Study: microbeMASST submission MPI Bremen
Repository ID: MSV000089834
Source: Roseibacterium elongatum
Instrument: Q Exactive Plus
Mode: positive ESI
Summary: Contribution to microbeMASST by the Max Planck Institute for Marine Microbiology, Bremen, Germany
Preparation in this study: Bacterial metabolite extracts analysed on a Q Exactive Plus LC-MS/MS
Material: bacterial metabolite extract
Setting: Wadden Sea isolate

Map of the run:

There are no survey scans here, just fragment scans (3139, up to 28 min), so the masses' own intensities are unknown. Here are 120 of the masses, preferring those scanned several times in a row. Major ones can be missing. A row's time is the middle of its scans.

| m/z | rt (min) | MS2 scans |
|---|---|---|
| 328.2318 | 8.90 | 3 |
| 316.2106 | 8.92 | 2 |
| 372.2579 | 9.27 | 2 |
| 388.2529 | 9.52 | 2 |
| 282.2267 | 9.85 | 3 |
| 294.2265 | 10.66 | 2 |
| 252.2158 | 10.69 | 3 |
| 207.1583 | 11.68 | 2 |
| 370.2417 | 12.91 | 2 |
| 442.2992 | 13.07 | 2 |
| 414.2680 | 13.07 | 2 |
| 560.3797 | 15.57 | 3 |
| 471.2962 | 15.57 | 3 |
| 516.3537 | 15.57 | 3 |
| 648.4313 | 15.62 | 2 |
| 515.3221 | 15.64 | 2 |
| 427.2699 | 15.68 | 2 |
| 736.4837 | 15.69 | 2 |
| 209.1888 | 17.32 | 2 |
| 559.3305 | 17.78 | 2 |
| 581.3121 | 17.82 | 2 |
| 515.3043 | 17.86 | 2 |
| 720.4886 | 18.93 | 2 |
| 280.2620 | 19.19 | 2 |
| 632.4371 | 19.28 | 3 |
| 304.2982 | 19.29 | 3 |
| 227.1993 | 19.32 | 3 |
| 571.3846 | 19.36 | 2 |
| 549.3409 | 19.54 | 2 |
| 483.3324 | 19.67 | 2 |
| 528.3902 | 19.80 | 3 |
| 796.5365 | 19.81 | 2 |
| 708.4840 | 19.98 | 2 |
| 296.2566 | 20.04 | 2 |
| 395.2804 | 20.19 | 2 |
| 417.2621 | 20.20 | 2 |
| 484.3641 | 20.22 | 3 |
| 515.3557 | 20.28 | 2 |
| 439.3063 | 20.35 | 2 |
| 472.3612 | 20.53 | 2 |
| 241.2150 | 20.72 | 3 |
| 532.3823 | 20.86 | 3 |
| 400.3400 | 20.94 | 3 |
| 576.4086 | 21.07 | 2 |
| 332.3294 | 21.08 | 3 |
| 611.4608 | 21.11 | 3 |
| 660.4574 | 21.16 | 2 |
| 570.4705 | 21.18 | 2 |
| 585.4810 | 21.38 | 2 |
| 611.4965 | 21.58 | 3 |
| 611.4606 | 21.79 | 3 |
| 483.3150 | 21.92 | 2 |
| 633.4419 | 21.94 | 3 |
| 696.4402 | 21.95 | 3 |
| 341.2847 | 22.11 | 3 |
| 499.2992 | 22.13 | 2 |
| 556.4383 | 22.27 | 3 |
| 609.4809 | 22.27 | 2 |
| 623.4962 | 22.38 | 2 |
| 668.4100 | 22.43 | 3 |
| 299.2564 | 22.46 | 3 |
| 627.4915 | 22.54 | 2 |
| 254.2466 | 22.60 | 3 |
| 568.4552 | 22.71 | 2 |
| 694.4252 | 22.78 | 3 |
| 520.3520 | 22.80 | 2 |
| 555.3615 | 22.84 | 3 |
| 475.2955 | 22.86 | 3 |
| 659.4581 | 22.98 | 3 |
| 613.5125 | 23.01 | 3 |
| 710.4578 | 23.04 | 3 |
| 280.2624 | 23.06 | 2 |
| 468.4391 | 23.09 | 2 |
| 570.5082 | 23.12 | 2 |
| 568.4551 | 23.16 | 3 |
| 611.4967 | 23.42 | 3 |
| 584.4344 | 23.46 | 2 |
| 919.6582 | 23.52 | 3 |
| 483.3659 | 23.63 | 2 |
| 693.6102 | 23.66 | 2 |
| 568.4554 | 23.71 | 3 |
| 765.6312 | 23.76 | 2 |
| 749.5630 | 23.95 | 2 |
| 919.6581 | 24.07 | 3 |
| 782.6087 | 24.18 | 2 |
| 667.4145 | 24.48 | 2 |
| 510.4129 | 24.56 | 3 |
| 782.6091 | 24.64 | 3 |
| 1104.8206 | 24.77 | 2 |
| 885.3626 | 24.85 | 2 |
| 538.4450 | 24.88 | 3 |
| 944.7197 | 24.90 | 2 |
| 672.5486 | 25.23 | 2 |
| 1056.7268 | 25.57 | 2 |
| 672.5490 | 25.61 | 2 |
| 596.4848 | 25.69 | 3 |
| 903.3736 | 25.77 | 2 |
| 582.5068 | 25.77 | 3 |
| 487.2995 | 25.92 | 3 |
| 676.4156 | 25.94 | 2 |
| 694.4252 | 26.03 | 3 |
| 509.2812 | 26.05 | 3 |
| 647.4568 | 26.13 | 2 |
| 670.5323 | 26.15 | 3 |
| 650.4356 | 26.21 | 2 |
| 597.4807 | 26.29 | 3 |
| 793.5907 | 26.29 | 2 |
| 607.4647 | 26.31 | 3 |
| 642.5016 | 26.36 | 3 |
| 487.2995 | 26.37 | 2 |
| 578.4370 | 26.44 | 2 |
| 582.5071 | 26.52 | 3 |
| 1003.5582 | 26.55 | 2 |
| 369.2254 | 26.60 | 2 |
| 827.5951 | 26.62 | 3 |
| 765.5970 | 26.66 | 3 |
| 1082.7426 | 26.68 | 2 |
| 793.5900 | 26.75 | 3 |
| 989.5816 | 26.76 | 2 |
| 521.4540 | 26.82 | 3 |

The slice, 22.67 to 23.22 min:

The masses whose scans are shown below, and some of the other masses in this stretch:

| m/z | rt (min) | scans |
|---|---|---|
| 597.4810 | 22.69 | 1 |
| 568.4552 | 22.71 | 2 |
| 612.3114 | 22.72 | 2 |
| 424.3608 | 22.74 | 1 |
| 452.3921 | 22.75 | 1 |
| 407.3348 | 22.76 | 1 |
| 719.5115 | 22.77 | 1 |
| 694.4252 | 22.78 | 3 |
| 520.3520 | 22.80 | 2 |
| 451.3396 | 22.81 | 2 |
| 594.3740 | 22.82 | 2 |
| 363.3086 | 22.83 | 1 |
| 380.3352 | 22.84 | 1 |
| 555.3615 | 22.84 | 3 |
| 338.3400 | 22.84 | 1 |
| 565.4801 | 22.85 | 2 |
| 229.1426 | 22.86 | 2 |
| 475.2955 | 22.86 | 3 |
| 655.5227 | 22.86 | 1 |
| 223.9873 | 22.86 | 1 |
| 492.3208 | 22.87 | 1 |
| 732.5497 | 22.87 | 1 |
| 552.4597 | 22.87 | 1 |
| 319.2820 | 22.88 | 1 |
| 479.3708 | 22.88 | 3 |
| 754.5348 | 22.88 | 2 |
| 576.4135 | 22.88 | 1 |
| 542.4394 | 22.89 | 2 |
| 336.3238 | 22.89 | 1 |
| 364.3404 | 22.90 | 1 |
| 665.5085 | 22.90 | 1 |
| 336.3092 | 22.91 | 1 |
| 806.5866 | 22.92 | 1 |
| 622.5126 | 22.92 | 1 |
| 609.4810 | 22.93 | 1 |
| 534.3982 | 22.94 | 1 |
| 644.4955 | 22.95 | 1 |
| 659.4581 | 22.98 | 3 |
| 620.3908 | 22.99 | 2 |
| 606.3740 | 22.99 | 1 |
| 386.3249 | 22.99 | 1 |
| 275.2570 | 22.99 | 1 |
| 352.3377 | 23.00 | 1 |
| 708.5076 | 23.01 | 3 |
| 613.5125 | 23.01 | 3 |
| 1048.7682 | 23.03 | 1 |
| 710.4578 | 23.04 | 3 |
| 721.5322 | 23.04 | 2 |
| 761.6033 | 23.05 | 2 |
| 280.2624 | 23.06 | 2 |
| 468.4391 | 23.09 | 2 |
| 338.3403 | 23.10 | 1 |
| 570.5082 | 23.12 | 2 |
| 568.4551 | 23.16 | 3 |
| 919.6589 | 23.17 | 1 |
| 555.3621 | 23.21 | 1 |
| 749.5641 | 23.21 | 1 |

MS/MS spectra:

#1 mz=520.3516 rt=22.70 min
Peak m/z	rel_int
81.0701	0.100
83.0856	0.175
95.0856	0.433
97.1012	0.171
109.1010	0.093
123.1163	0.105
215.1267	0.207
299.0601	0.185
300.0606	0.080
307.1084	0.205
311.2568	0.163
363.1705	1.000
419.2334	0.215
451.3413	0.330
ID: [M+NH4]+ of C30H47O4P; best candidate, uncertain: bis(2,4-ditert-butylphenyl) ethyl phosphate, CCOP(=O)(Oc1ccc(C(C)(C)C)cc1C(C)(C)C)Oc1ccc(C(C)(C)C)cc1C(C)(C)C. This scan alone may not settle the call.
Peaks:
  m/z 419.2334 C24H36O4P+ loss of C6H15N
  m/z 363.1705 C20H28O4P+ loss of C10H23N
  m/z 307.1084 C16H20O4P+
  m/z 109.1010 C8H13+
  m/z 97.1012 C7H13+
  m/z 95.0856 C7H11+
  m/z 83.0856 C6H11+
  m/z 81.0701 C6H9+
Chance of each structure for C30H47O4P [M+NH4]+:
  bis(2,4-ditert-butylphenyl) ethyl phosphate, CCOP(=O)(Oc1ccc(C(C)(C)C)cc1C(C)(C)C)Oc1ccc(C(C)(C)C)cc1C(C)(C)C 0.58
  other 0.42

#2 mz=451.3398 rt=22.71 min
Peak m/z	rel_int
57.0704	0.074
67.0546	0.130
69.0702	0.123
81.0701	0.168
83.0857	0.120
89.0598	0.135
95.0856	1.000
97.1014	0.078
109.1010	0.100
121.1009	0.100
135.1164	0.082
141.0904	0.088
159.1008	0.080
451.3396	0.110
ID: Ion formula C27H47O5+; adduct and structure open. Possibly formed in the source.
Peaks:
  m/z 451.3396 C27H47O5+ (precursor)
  m/z 159.1008 C8H15O3+
  m/z 141.0904 C8H13O2+
  m/z 135.1164 C10H15+
  m/z 121.1009 C9H13+
  m/z 109.1010 C8H13+
  m/z 97.1014 C7H13+
  m/z 95.0856 C7H11+
  m/z 83.0857 C6H11+
  m/z 81.0701 C6H9+
  m/z 69.0702 C5H9+
  m/z 67.0546 C5H7+
  m/z 57.0704 C4H9+

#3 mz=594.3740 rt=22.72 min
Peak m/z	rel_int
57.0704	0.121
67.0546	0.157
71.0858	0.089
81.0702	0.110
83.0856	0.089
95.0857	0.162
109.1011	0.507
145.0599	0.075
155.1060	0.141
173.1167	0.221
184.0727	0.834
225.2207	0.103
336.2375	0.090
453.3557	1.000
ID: Ion formula C29H57NO9P+; adduct and structure open. Class: Glycerophospholipids.
Peaks:
  m/z 453.3557 C27H49O5+ loss of C2H8NO4P
  m/z 336.2375 C16H34NO6+
  m/z 225.2207 C15H29O+
  m/z 184.0727 C5H15NO4P+
  m/z 173.1167 C9H17O3+
  m/z 155.1060 C9H15O2+
  m/z 109.1011 C8H13+
  m/z 95.0857 C7H11+
  m/z 83.0856 C6H11+
  m/z 81.0702 C6H9+
  m/z 71.0858 C5H11+
  m/z 67.0546 C5H7+
  m/z 57.0704 C4H9+

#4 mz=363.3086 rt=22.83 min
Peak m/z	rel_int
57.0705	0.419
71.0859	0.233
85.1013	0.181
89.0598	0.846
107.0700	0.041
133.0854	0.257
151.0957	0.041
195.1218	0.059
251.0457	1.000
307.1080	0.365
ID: Likely 3,6,9,12-Tetraoxatetracosan-1-ol, CCCCCCCCCCCCOCCOCCOCCOCCO or a close isomer (C20H42O5, [M+H]+). Class: Organooxygen compounds.
Peaks:
  m/z 195.1218 C8H19O5+ loss of C12H24
  m/z 151.0957 C6H15O4+
  m/z 107.0700 C4H11O3+
  m/z 85.1013 C6H13+
  m/z 71.0859 C5H11+
  m/z 57.0705 C4H9+

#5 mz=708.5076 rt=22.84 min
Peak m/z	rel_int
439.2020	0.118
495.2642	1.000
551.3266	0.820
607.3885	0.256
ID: Tentative formulas, best first: C44H71NO4P+, score 0.09.

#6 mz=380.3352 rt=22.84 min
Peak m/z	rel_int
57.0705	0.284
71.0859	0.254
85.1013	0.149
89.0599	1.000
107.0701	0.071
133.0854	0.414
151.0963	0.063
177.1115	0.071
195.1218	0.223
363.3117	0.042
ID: Appears at about the same time as scan 4, and the two masses fit one molecule, C20H42O5, as [M+H]+ there and [M+NH4]+ here. Likely 3,6,9,12-Tetraoxatetracosan-1-ol, CCCCCCCCCCCCOCCOCCOCCOCCO or a close isomer (C20H42O5, [M+NH4]+). Class: Organooxygen compounds.
Peaks:
  m/z 195.1218 C8H19O5+ loss of C12H27N
  m/z 151.0963 C6H15O4+
  m/z 107.0701 C4H11O3+
  m/z 85.1013 C6H13+
  m/z 71.0859 C5H11+
  m/z 57.0705 C4H9+

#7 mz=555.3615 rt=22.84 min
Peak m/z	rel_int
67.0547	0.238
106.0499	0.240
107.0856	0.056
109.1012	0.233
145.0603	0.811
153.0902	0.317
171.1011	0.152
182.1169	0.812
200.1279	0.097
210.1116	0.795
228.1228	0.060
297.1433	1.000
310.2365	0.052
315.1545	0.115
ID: C29H51N2O8+; most likely C29H50N2O8 as [M+H]+. No structure assigned.
Peaks:
  m/z 315.1545 C14H23N2O6+
  m/z 310.2365 C18H32NO3+
  m/z 297.1433 C14H21N2O5+
  m/z 228.1228 C11H18NO4+
  m/z 210.1116 C11H16NO3+
  m/z 200.1279 C10H18NO3+
  m/z 182.1169 C10H16NO2+
  m/z 171.1011 C9H15O3+
  m/z 153.0902 C9H13O2+
  m/z 145.0603 C5H9N2O3+
  m/z 109.1012 C8H13+
  m/z 107.0856 C8H11+
  m/z 106.0499 C3H8NO3+
  m/z 67.0547 C5H7+

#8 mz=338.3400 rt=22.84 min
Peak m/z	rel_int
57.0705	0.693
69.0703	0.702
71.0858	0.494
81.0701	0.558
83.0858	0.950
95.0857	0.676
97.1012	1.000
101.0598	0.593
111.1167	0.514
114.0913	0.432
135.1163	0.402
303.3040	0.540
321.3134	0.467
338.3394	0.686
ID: C22H44NO+; most likely C22H43NO as [M+H]+. No structure assigned.
Peaks:
  m/z 338.3394 C22H44NO+ (precursor)
  m/z 303.3040 C22H39+ loss of H2O + NH3
  m/z 135.1163 C10H15+
  m/z 114.0913 C6H12NO+
  m/z 111.1167 C8H15+
  m/z 97.1012 C7H13+
  m/z 95.0857 C7H11+
  m/z 83.0858 C6H11+
  m/z 81.0701 C6H9+
  m/z 71.0858 C5H11+
  m/z 69.0703 C5H9+
  m/z 57.0705 C4H9+

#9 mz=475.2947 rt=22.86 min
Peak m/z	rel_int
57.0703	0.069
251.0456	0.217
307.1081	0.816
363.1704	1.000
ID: [M+H]+ of C28H43O4P; best candidate, uncertain: bis(2,4-ditert-butylphenyl) hydrogen phosphate, CC(C)(C)c1ccc(OP(=O)(O)Oc2ccc(C(C)(C)C)cc2C(C)(C)C)c(C(C)(C)C)c1. Class: Organic phosphoric acids and derivatives.
Peaks:
  m/z 363.1704 C20H28O4P+ loss of C8H16
  m/z 307.1081 C16H20O4P+ loss of C12H24
  m/z 251.0456 C12H12O4P+
  m/z 57.0703 C4H9+
Chance of each structure for C28H43O4P [M+H]+:
  bis(2,4-ditert-butylphenyl) hydrogen phosphate, CC(C)(C)c1ccc(OP(=O)(O)Oc2ccc(C(C)(C)C)cc2C(C)(C)C)c(C(C)(C)C)c1 0.59
  other 0.41

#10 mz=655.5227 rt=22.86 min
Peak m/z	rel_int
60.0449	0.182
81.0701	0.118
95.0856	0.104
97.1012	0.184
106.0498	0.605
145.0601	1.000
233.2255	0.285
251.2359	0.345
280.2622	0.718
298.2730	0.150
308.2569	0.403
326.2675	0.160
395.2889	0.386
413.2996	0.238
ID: C37H71N2O7+; most likely C37H70N2O7 as [M+H]+. No structure assigned.
Peaks:
  m/z 413.2996 C22H41N2O5+
  m/z 395.2889 C22H39N2O4+
  m/z 326.2675 C19H36NO3+
  m/z 308.2569 C19H34NO2+
  m/z 298.2730 C18H36NO2+
  m/z 280.2622 C18H34NO+
  m/z 251.2359 C17H31O+
  m/z 233.2255 C17H29+
  m/z 145.0601 C5H9N2O3+
  m/z 106.0498 C3H8NO3+
  m/z 97.1012 C7H13+
  m/z 95.0856 C7H11+
  m/z 81.0701 C6H9+
  m/z 60.0449 C2H6NO+

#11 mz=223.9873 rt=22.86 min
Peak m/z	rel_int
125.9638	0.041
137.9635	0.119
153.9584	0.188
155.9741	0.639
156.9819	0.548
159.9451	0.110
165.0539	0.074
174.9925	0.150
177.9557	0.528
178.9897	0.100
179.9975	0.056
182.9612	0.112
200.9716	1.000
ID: Likely inorganic or metal-containing ion.

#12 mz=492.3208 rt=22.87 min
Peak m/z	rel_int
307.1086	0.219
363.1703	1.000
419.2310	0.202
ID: Appears at about the same time as scan 9, and the two masses fit one molecule, C28H43O4P, as [M+H]+ there and [M+NH4]+ here. The ion is then C28H47NO4P+.
Peaks:
  m/z 363.1703 C20H28O4P+ loss of C8H19N
  m/z 307.1086 C16H20O4P+ loss of C12H27N
Chance of each structure for C28H43O4P [M+NH4]+:
  bis(2,4-ditert-butylphenyl) hydrogen phosphate, CC(C)(C)c1ccc(OP(=O)(O)Oc2ccc(C(C)(C)C)cc2C(C)(C)C)c(C(C)(C)C)c1 0.44
  other 0.56

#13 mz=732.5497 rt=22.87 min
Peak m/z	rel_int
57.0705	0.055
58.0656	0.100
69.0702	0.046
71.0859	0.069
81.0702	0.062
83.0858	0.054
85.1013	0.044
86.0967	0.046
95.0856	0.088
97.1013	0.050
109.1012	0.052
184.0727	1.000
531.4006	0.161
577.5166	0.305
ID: Level 3: PC 32:1 | C40H78NO8P | [M+H]+.
Peaks:
  m/z 577.5166 C37H69O4+ loss of C3H10NO4P
  m/z 184.0727 C5H15NO4P+
  m/z 109.1012 C8H13+
  m/z 97.1013 C7H13+
  m/z 95.0856 C7H11+
  m/z 86.0967 C5H12N+
  m/z 85.1013 C6H13+
  m/z 83.0858 C6H11+
  m/z 81.0702 C6H9+
  m/z 71.0859 C5H11+
  m/z 69.0702 C5H9+
  m/z 58.0656 C3H8N+
  m/z 57.0705 C4H9+

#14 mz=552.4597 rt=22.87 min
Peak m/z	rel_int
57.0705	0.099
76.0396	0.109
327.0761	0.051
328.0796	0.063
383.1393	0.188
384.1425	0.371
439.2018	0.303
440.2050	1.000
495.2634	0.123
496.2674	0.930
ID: Ion formula probably C33H62NO5+. Some main peaks are unassigned, so the spectrum may be mixed.

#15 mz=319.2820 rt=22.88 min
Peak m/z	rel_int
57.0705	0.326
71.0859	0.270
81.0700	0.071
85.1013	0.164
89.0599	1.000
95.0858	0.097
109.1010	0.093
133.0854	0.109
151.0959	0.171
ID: Neutral formula C18H38O4 ([M+H]+); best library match Triethylene Glycol Monododecyl Ether, SMILES CCCCCCCCCCCCOCCOCCOCCO. Chain isomers are possible.
Peaks:
  m/z 151.0959 C6H15O4+ loss of C12H24
  m/z 85.1013 C6H13+
  m/z 71.0859 C5H11+
  m/z 57.0705 C4H9+

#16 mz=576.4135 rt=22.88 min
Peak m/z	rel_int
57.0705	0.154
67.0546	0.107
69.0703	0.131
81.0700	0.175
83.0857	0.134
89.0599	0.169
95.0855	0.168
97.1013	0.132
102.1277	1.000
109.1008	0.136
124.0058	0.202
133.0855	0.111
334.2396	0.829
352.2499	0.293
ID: By mass alone: 133.0855 C6H13O3+, 109.1008 C8H13+, 102.1277 C6H16N+, 97.1013 C7H13+, 95.0855 C7H11+, 89.0599 C4H9O2+, 83.0857 C6H11+, 81.0700 C6H9+, 69.0703 C5H9+, 67.0546 C5H7+.

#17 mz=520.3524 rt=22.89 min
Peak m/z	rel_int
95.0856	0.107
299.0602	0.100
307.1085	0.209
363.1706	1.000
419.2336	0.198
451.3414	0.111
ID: [M+NH4]+ of C30H47O4P; best candidate, uncertain: bis(2,4-ditert-butylphenyl) ethyl phosphate, CCOP(=O)(Oc1ccc(C(C)(C)C)cc1C(C)(C)C)Oc1ccc(C(C)(C)C)cc1C(C)(C)C. This scan alone may not settle the call.
Peaks:
  m/z 419.2336 C24H36O4P+ loss of C6H15N
  m/z 363.1706 C20H28O4P+ loss of C10H23N
  m/z 307.1085 C16H20O4P+
  m/z 95.0856 C7H11+
Chance of each structure for C30H47O4P [M+NH4]+:
  bis(2,4-ditert-butylphenyl) ethyl phosphate, CCOP(=O)(Oc1ccc(C(C)(C)C)cc1C(C)(C)C)Oc1ccc(C(C)(C)C)cc1C(C)(C)C 0.57
  other 0.43

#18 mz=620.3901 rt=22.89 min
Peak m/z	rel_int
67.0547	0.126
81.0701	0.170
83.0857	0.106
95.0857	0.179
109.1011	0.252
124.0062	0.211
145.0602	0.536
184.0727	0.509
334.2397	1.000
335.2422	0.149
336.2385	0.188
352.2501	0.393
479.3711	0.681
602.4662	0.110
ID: Ion formula probably C31H59NO9P+.
Peaks:
  m/z 479.3711 C29H51O5+ loss of C2H8NO4P
  m/z 336.2385 C16H34NO6+
  m/z 184.0727 C5H15NO4P+
  m/z 109.1011 C8H13+
  m/z 95.0857 C7H11+
  m/z 83.0857 C6H11+
  m/z 81.0701 C6H9+
  m/z 67.0547 C5H7+

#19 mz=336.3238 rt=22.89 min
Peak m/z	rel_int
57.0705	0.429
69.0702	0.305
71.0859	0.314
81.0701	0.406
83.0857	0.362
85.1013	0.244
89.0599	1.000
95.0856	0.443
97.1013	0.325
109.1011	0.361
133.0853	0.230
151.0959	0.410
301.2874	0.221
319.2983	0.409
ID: Ion formula probably C22H42NO+. Possibly formed in the source.
Peaks:
  m/z 319.2983 C22H39O+ loss of NH3
  m/z 301.2874 C22H37+ loss of H2O + NH3
  m/z 109.1011 C8H13+
  m/z 97.1013 C7H13+
  m/z 95.0856 C7H11+
  m/z 85.1013 C6H13+
  m/z 83.0857 C6H11+
  m/z 81.0701 C6H9+
  m/z 71.0859 C5H11+
  m/z 69.0702 C5H9+
  m/z 57.0705 C4H9+

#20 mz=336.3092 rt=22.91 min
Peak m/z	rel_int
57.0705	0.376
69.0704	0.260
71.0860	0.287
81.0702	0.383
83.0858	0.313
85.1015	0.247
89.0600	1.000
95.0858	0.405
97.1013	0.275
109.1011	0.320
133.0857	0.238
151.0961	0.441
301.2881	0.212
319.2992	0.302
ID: Appears at about the same time as scan 15, and the two masses fit one molecule, C18H38O4, as [M+H]+ there and [M+NH4]+ here. Likely Triethylene Glycol Monododecyl Ether, CCCCCCCCCCCCOCCOCCOCCO or a close isomer (C18H38O4, [M+NH4]+).
Peaks:
  m/z 151.0961 C6H15O4+ loss of C12H27N
  m/z 109.1011 C8H13+
  m/z 97.1013 C7H13+
  m/z 95.0858 C7H11+
  m/z 85.1015 C6H13+
  m/z 83.0858 C6H11+
  m/z 81.0702 C6H9+
  m/z 71.0860 C5H11+
  m/z 69.0704 C5H9+
  m/z 57.0705 C4H9+

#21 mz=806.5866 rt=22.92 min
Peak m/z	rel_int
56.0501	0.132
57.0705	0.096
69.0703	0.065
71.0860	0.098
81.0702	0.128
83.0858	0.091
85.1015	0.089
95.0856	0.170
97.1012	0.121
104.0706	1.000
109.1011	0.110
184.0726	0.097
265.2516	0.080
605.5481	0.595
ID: Tentatively the lipid PS 37:0 (C43H84NO10P, [M+H]+).
Peaks:
  m/z 605.5481 C39H73O4+
  m/z 265.2516 C18H33O+
  m/z 184.0726 C5H15NO4P+
  m/z 109.1011 C8H13+
  m/z 104.0706 C4H10NO2+
  m/z 97.1012 C7H13+
  m/z 95.0856 C7H11+
  m/z 85.1015 C6H13+
  m/z 83.0858 C6H11+
  m/z 81.0702 C6H9+
  m/z 71.0860 C5H11+
  m/z 69.0703 C5H9+
  m/z 57.0705 C4H9+
  m/z 56.0501 C3H6N+

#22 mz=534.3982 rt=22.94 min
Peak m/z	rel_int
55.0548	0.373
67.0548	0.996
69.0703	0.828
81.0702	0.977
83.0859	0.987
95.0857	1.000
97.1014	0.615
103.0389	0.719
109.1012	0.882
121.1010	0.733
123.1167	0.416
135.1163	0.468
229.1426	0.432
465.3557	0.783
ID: Ion formula probably C28H56NO8+.
Peaks:
  m/z 229.1426 C12H21O4+
  m/z 135.1163 C10H15+
  m/z 121.1010 C9H13+
  m/z 109.1012 C8H13+
  m/z 103.0389 C4H7O3+
  m/z 97.1014 C7H13+
  m/z 95.0857 C7H11+
  m/z 83.0859 C6H11+
  m/z 81.0702 C6H9+
  m/z 69.0703 C5H9+
  m/z 67.0548 C5H7+
  m/z 55.0548 C4H7+

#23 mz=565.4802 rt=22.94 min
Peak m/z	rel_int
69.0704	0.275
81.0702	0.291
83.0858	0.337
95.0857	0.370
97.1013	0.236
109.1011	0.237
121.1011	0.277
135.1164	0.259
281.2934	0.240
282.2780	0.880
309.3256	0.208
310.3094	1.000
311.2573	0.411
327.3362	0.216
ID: Ion formula C35H65O5+; adduct and structure open.
Peaks:
  m/z 311.2573 C19H35O3+
  m/z 135.1164 C10H15+
  m/z 121.1011 C9H13+
  m/z 109.1011 C8H13+
  m/z 97.1013 C7H13+
  m/z 95.0857 C7H11+
  m/z 83.0858 C6H11+
  m/z 81.0702 C6H9+
  m/z 69.0704 C5H9+

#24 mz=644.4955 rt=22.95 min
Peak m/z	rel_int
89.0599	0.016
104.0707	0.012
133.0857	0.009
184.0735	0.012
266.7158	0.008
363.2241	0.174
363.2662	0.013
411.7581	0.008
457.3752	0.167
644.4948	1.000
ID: C36H67N3NaO5+; most likely C36H67N3O5 as [M+Na]+. No structure assigned.
Peaks:
  m/z 644.4948 C36H67N3NaO5+ (precursor)
  m/z 457.3752 C27H50N2NaO2+ loss of C9H17NO3
  m/z 363.2241 C18H32N2NaO4+
  m/z 104.0707 C4H10NO2+

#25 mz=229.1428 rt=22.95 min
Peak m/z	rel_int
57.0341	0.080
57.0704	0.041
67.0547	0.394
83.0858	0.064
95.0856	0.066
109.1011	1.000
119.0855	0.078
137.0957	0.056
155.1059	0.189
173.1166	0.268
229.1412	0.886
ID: Tentative formulas, best first: C12H21O4+, score 0.66. If right, neutral C12H20O4, [M+H]+. Assuming C12H21O4+: fragments: 173.1166 C9H17O3+, 155.1059 C9H15O2+, 137.0957 C9H13O+, 119.0855 C9H11+, 109.1011 C8H13+, 95.0856 C7H11+, 83.0858 C6H11+, 67.0547 C5H7+, 57.0704 C4H9+, 57.0341 C3H5O+.

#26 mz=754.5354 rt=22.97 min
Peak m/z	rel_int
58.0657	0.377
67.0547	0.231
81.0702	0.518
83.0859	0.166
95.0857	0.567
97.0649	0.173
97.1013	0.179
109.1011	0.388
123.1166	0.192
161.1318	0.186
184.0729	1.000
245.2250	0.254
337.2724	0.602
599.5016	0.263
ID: [M+H]+ of PC 34:4, C42H76NO8P (rule-based lipid annotation).
Peaks:
  m/z 599.5016 C39H67O4+ loss of C3H10NO4P
  m/z 337.2724 C21H37O3+
  m/z 184.0729 C5H15NO4P+
  m/z 161.1318 C12H17+
  m/z 109.1011 C8H13+
  m/z 97.1013 C7H13+
  m/z 97.0649 C6H9O+
  m/z 95.0857 C7H11+
  m/z 83.0859 C6H11+
  m/z 81.0702 C6H9+
  m/z 67.0547 C5H7+
  m/z 58.0657 C3H8N+

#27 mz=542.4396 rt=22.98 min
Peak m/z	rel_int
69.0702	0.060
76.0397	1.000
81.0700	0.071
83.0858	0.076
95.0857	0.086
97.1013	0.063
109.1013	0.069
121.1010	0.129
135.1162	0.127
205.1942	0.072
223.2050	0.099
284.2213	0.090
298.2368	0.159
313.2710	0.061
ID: C31H60NO6+; most likely C31H59NO6 as [M+H]+. No structure assigned. Class: Carboxylic acids and derivatives.
Peaks:
  m/z 298.2368 C17H32NO3+
  m/z 284.2213 C16H30NO3+
  m/z 223.2050 C15H27O+
  m/z 205.1942 C15H25+
  m/z 135.1162 C10H15+
  m/z 121.1010 C9H13+
  m/z 109.1013 C8H13+
  m/z 97.1013 C7H13+
  m/z 95.0857 C7H11+
  m/z 83.0858 C6H11+
  m/z 81.0700 C6H9+
  m/z 76.0397 C2H6NO2+
  m/z 69.0702 C5H9+

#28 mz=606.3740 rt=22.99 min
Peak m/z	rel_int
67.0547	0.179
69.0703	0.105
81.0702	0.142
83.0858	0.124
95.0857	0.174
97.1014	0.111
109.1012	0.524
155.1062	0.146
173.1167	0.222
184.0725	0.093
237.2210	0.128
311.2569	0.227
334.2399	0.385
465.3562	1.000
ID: Ion formula probably C30H57NO9P+.
Peaks:
  m/z 465.3562 C28H49O5+ loss of C2H8NO4P
  m/z 311.2569 C19H35O3+
  m/z 237.2210 C16H29O+
  m/z 184.0725 C5H15NO4P+
  m/z 173.1167 C9H17O3+
  m/z 155.1062 C9H15O2+
  m/z 109.1012 C8H13+
  m/z 97.1014 C7H13+
  m/z 95.0857 C7H11+
  m/z 83.0858 C6H11+
  m/z 81.0702 C6H9+
  m/z 69.0703 C5H9+
  m/z 67.0547 C5H7+

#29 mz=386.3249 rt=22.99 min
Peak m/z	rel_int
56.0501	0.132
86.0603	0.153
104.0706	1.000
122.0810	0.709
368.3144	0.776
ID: Ion formula C22H44NO4+; adduct and structure open. Class: Fatty Acyls.
Peaks:
  m/z 368.3144 C22H42NO3+ loss of H2O
  m/z 122.0810 C4H12NO3+
  m/z 104.0706 C4H10NO2+
  m/z 86.0603 C4H8NO+
  m/z 56.0501 C3H6N+

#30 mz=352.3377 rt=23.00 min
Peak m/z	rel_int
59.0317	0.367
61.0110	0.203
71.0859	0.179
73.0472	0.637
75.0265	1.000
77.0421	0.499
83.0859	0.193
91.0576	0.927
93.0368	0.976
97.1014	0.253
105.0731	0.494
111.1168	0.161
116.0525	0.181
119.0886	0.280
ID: By mass alone: 111.1168 C8H15+, 97.1014 C7H13+, 83.0859 C6H11+, 71.0859 C5H11+.

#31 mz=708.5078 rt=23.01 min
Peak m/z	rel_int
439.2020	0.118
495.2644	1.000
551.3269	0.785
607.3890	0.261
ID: Tentative formulas, best first: C44H71NO4P+, score 0.12.

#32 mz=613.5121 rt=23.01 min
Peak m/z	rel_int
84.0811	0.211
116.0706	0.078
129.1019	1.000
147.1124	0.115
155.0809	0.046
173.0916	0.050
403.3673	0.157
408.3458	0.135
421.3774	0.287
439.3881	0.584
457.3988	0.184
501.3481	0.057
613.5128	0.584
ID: C35H69N2O6+; most likely C35H68N2O6 as [M+H]+. No structure assigned. Class: Carboxylic acids and derivatives.
Peaks:
  m/z 613.5128 C35H69N2O6+ (precursor)
  m/z 457.3988 C26H53N2O4+ loss of C9H16O2
  m/z 439.3881 C26H51N2O3+ loss of C9H18O3
  m/z 421.3774 C26H49N2O2+ loss of C9H20O4
  m/z 408.3458 C25H46NO3+
  m/z 173.0916 C7H13N2O3+
  m/z 155.0809 C7H11N2O2+
  m/z 147.1124 C6H15N2O2+
  m/z 129.1019 C6H13N2O+
  m/z 116.0706 C5H10NO2+
  m/z 84.0811 C5H10N+

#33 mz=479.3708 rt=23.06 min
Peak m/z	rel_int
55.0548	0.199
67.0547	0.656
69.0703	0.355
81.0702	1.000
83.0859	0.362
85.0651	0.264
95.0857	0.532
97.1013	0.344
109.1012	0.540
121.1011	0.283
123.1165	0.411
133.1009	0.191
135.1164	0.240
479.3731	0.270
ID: Ion formula C29H51O5+; adduct and structure open.
Peaks:
  m/z 479.3731 C29H51O5+ (precursor)
  m/z 135.1164 C10H15+
  m/z 133.1009 C10H13+
  m/z 121.1011 C9H13+
  m/z 109.1012 C8H13+
  m/z 97.1013 C7H13+
  m/z 95.0857 C7H11+
  m/z 85.0651 C5H9O+
  m/z 83.0859 C6H11+
  m/z 81.0702 C6H9+
  m/z 69.0703 C5H9+
  m/z 67.0547 C5H7+
  m/z 55.0548 C4H7+

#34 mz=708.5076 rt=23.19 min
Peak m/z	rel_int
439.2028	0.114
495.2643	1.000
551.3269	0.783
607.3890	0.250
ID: Tentative formulas, best first: C44H71NO4P+, score 0.09.

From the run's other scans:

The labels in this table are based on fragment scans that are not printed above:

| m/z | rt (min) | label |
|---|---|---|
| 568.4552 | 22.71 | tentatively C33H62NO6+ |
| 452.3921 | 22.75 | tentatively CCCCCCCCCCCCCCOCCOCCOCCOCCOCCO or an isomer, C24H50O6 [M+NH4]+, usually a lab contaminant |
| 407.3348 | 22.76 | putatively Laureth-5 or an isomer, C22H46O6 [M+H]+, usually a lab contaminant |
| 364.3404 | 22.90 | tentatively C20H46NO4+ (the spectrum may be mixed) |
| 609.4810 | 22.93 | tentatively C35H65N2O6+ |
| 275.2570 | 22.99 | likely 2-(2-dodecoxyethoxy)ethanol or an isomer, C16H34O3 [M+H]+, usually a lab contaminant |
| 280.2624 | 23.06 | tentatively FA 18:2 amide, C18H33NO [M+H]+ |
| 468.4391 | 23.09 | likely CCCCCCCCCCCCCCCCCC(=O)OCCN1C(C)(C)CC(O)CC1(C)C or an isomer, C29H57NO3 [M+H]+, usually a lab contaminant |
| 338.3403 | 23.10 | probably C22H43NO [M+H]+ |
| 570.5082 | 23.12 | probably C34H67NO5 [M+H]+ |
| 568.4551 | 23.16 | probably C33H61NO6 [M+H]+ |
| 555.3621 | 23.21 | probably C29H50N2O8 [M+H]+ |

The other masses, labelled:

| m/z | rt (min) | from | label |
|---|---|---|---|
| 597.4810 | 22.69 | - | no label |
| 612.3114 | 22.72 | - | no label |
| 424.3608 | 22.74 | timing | probably [M+NH4]+ of the molecule that gives 407.3348 (putatively Laureth-5 or an isomer), usually a lab contaminant |
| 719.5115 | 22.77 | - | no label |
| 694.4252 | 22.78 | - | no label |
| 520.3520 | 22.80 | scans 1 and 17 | tentatively bis(2,4-ditert-butylphenyl) ethyl phosphate, C30H47O4P [M+NH4]+, usually a lab contaminant |
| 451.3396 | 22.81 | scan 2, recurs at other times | C27H47O5+ (perhaps background, or a peak's tail) |
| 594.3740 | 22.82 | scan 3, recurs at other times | C29H57NO9P+ (perhaps background, or a peak's tail) |
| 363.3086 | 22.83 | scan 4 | likely 3,6,9,12-Tetraoxatetracosan-1-ol or an isomer, C20H42O5 [M+H]+, usually a lab contaminant |
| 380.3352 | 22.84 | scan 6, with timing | probably [M+NH4]+ of the molecule that gives 363.3086 (likely 3,6,9,12-Tetraoxatetracosan-1-ol or an isomer), usually a lab contaminant |
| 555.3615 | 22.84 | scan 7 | probably C29H50N2O8 [M+H]+ |
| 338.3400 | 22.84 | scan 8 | probably C22H43NO [M+H]+ |
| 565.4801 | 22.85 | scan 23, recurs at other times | C35H65O5+ (perhaps background, or a peak's tail) |
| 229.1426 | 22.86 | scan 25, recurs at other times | no label (perhaps background, or a peak's tail) |
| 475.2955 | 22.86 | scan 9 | tentatively bis(2,4-ditert-butylphenyl) hydrogen phosphate, C28H43O4P [M+H]+, usually a lab contaminant |
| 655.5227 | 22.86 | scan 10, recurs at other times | probably C37H70N2O7 [M+H]+ (perhaps background, or a peak's tail) |
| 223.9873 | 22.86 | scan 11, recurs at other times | probably an inorganic or metal-containing ion (perhaps background, or a peak's tail) |
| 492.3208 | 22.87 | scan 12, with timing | probably [M+NH4]+ of the molecule that gives 475.2955 (C28H43O4P), usually a lab contaminant |
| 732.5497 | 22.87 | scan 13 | PC 32:1, C40H78NO8P [M+H]+ |
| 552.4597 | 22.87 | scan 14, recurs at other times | tentatively C33H62NO5+ (the spectrum may be mixed) (perhaps background, or a peak's tail) |
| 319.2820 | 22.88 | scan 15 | putatively Triethylene Glycol Monododecyl Ether or an isomer, C18H38O4 [M+H]+, usually a lab contaminant |
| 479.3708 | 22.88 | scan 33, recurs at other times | C29H51O5+ (perhaps background, or a peak's tail) |
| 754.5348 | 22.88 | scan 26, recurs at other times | PC 34:4, C42H76NO8P [M+H]+ (perhaps background, or a peak's tail) |
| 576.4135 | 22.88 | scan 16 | no label |
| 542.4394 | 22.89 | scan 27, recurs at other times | probably C31H59NO6 [M+H]+ (perhaps background, or a peak's tail) |
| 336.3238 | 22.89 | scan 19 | tentatively C22H42NO+ |
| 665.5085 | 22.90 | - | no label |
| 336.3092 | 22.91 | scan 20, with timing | probably [M+NH4]+ of the molecule that gives 319.2820 (putatively Triethylene Glycol Monododecyl Ether or an isomer), usually a lab contaminant |
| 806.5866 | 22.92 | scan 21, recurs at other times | tentatively PS 37:0, C43H84NO10P [M+H]+ (perhaps background, or a peak's tail) |
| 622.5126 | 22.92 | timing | probably [M+H]+ of the molecule that gives 644.4955 (C36H67N3O5) |
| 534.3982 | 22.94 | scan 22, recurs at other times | tentatively C28H56NO8+ (perhaps background, or a peak's tail) |
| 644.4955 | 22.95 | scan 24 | probably C36H67N3O5 [M+Na]+ |
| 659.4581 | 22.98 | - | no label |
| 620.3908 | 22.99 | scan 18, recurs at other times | tentatively C31H59NO9P+ (perhaps background, or a peak's tail) |
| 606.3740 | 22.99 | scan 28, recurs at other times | tentatively C30H57NO9P+ (perhaps background, or a peak's tail) |
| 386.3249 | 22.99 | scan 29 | C22H44NO4+ |
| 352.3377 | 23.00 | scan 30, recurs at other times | no label (perhaps background, or a peak's tail) |
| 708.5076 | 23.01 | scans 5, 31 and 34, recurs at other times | no label (perhaps background, or a peak's tail) |
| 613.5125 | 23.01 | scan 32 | probably C35H68N2O6 [M+H]+ |
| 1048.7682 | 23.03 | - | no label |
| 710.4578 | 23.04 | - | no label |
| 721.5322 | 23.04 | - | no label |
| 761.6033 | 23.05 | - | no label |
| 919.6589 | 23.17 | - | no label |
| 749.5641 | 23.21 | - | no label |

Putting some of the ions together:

- At 22.76 min, 2 masses probably come from one molecule, putatively Laureth-5 or an isomer (C22H46O6), usually a lab contaminant: 407.3348 [M+H]+ and 424.3608 [M+NH4]+.
- At 22.83 min, 2 masses probably come from one molecule, likely 3,6,9,12-Tetraoxatetracosan-1-ol or an isomer (C20H42O5), usually a lab contaminant: 363.3086 [M+H]+ and 380.3352 [M+NH4]+.
- At 22.86 min, 2 masses probably come from one molecule, tentatively bis(2,4-ditert-butylphenyl) hydrogen phosphate (C28H43O4P), usually a lab contaminant: 475.2955 [M+H]+ and 492.3208 [M+NH4]+.
- At 22.88 min, 2 masses probably come from one molecule, putatively Triethylene Glycol Monododecyl Ether or an isomer (C18H38O4), usually a lab contaminant: 319.2820 [M+H]+ and 336.3092 [M+NH4]+.
- At 22.95 min, 2 masses probably come from one molecule, C36H67N3O5: 644.4955 [M+Na]+ and 622.5126 [M+H]+.